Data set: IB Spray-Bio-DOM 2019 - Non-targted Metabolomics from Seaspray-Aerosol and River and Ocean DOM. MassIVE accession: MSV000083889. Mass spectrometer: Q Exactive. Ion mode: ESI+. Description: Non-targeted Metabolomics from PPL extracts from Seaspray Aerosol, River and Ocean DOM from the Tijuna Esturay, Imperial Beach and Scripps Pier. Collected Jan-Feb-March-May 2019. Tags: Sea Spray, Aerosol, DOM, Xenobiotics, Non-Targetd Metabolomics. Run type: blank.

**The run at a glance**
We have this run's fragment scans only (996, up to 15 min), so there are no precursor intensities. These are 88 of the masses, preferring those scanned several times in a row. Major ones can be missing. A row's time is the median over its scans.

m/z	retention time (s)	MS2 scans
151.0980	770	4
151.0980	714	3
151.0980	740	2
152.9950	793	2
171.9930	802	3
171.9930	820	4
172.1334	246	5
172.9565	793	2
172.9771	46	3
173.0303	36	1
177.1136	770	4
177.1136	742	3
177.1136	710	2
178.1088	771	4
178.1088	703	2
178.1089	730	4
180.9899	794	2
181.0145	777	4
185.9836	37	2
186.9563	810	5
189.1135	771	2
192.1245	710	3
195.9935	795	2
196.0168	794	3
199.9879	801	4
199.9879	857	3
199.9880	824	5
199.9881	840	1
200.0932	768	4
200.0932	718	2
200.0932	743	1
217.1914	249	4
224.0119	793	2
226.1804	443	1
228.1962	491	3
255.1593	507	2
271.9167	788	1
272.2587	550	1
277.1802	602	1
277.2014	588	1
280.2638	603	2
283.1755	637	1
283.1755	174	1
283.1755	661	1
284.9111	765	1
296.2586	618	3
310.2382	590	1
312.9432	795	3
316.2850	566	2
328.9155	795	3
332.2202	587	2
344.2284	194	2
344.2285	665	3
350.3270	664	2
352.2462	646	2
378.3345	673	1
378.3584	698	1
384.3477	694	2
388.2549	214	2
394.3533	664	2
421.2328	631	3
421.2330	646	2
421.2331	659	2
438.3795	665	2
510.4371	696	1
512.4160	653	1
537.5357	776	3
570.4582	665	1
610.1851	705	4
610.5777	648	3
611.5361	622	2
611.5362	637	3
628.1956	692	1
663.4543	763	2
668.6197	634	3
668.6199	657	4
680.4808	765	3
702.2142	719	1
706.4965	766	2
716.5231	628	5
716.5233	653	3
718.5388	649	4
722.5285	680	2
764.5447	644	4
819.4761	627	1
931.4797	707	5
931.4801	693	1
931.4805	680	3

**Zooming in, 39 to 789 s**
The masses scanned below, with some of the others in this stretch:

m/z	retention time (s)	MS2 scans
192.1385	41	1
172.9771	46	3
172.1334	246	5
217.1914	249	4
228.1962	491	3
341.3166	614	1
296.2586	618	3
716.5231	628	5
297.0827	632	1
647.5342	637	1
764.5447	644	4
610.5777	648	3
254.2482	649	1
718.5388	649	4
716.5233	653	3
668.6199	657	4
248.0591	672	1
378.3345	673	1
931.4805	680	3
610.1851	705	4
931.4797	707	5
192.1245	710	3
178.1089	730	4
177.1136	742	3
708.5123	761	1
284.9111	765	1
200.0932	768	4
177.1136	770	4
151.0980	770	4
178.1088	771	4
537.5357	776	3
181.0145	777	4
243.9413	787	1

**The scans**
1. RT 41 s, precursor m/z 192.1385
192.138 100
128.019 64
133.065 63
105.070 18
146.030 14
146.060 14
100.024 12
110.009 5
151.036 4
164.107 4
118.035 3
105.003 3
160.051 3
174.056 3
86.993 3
The ion is C12H18NO+.

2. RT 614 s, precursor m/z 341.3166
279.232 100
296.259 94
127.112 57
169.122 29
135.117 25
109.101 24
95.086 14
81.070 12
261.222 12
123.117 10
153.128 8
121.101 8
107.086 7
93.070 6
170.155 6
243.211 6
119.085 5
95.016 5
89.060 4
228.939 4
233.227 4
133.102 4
Tentative composition C20H41N2O2+.
Annotated peaks:
  81.070 C6H9+
  93.070 C7H9+
  95.086 C7H11+
  107.086 C8H11+
  109.101 C8H13+
  119.085 C9H11+
  121.101 C9H13+
  123.117 C9H15+
  127.112 C8H15O+
  135.117 C10H15+
  153.128 C10H17O+ (C10H24N2O lost)
  169.122 C10H17O2+ (C10H24N2 lost)
  170.155 C10H20NO+ (C10H21NO lost)
  296.259 C18H34NO2+ (C2H7N lost)

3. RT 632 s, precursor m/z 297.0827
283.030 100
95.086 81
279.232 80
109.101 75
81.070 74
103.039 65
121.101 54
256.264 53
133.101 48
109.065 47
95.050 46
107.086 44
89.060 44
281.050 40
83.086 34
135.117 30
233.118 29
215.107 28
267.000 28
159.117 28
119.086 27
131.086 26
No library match. Formula: undetermined. Small ions: 133.101 C10H13+, 103.039 C4H7O3+, 95.086 C7H11+, 95.050 C6H7O+, 89.060 C4H9O2+, 83.086 C6H11+, 81.070 C6H9+. Often a marker: 89.060 (polyethylene glycol unit); isomers are possible.

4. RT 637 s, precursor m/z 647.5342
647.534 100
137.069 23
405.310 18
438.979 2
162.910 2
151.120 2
Tentative composition C37H72N2NaO5+.
Annotated peaks:
  137.069 C5H10N2NaO+
  151.120 C7H16N2Na+
  405.310 C22H42N2NaO3+
  647.534 precursor
Ranked candidates for C37H72N2O5 [M+Na]+:
  Ornithine-containing lipid, CC(C)CCCCCCCCCCCC(=O)OC(CCCCCCCCCCCC(C)C)CC(=O)NC(CCCN)C(=O)O 0.12
  none of these 0.88

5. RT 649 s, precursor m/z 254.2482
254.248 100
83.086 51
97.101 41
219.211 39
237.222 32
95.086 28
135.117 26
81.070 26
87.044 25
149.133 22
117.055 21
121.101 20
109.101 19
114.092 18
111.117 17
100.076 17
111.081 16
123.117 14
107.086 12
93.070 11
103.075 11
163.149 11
Likely formula C16H31NO ([M+H]+, ion C16H32NO+). Class: Fatty Acyls.
Annotated peaks:
  81.070 C6H9+ (C10H23NO lost)
  83.086 C6H11+ (C10H21NO lost)
  93.070 C7H9+
  95.086 C7H11+ (C9H21NO lost)
  97.101 C7H13+ (C9H19NO lost)
  100.076 C5H10NO+ (C11H22 lost)
  107.086 C8H11+
  109.101 C8H13+ (C8H19NO lost)
  111.081 C7H11O+ (C9H21N lost)
  111.117 C8H15+ (C8H17NO lost)
  114.092 C6H12NO+ (C10H20 lost)
  121.101 C9H13+
  123.117 C9H15+ (C7H17NO lost)
  135.117 C10H15+
  219.211 C16H27+ (H2O + NH3 lost)
  237.222 C16H29O+ (NH3 lost)
  254.248 precursor

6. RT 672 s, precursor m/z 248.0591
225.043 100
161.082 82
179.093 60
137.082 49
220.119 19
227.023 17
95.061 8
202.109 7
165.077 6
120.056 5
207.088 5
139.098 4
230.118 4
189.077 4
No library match. Formula: undetermined. Small ions: 161.082 C8H9N4+, 120.056 C6H6N3+, 95.061 C5H7N2+.

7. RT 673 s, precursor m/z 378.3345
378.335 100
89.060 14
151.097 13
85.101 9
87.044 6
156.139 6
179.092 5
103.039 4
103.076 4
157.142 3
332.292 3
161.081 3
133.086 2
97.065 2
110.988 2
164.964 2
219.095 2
Likely formula C22H45NO2 ([M+Na]+, ion C22H45NNaO2+). Class: Fatty Acyls. Another ion of the same compound would help confirm this.
Annotated peaks:
  85.101 C6H13+
  87.044 C4H7O2+
  97.065 C6H9O+
  103.076 C5H11O2+
  156.139 C9H18NO+
  332.292 C20H39NNaO+ (C2H6O lost)
  378.335 precursor

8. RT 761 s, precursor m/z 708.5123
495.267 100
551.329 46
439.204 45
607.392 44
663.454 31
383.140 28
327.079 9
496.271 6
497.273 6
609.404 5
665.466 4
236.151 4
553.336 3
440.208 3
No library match. Ranked ion formulas (unconfirmed): C44H71NO4P+ 0.22. Precursor loses C2H7N to 663.454.

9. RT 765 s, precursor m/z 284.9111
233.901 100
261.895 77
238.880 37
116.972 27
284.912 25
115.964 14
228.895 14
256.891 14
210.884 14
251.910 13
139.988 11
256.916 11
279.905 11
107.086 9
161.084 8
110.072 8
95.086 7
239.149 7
Reads as inorganic or metal-containing ion.

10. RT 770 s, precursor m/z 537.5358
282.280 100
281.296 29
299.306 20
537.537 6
Likely N-[2-(hexadecanoylamino)ethyl]hexadecanamide, CCCCCCCCCCCCCCCC(=O)NCCNC(=O)CCCCCCCCCCCCCCC or a close isomer (C34H68N2O2, [M+H]+).
Annotated peaks:
  281.296 C18H37N2+
  282.280 C18H36NO+
  299.306 C18H39N2O+
  537.537 precursor

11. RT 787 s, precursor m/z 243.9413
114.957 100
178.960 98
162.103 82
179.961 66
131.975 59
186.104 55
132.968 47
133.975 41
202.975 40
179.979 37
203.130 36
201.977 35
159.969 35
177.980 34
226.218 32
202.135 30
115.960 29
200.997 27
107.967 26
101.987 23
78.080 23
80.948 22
Reads as inorganic or metal-containing ion.

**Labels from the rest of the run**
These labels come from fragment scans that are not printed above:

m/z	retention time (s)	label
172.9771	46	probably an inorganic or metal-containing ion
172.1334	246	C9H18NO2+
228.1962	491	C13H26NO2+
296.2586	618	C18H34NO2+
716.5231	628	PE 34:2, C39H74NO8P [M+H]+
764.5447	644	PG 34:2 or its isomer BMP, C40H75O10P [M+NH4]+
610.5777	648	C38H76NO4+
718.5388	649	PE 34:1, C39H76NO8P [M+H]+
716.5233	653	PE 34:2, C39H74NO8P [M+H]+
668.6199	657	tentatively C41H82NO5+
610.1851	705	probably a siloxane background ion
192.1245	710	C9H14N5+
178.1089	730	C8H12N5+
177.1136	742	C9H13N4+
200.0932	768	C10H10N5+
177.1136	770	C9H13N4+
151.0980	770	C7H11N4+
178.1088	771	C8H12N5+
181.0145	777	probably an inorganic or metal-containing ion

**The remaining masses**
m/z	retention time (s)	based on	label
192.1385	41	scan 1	probably C12H18NO+
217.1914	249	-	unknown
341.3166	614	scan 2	tentatively C20H41N2O2+
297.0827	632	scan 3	unknown
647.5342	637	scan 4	tentatively C37H72N2NaO5+
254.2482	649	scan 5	probably C16H31NO [M+H]+
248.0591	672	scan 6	unknown
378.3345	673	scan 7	probably C22H45NO2 [M+Na]+
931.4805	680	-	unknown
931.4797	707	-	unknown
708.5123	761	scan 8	unknown
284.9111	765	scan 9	probably an inorganic or metal-containing ion
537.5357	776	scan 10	likely N-[2-(hexadecanoylamino)ethyl]hexadecanamide or an isomer, C34H68N2O2 [M+H]+, usually a lab contaminant
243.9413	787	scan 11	probably an inorganic or metal-containing ion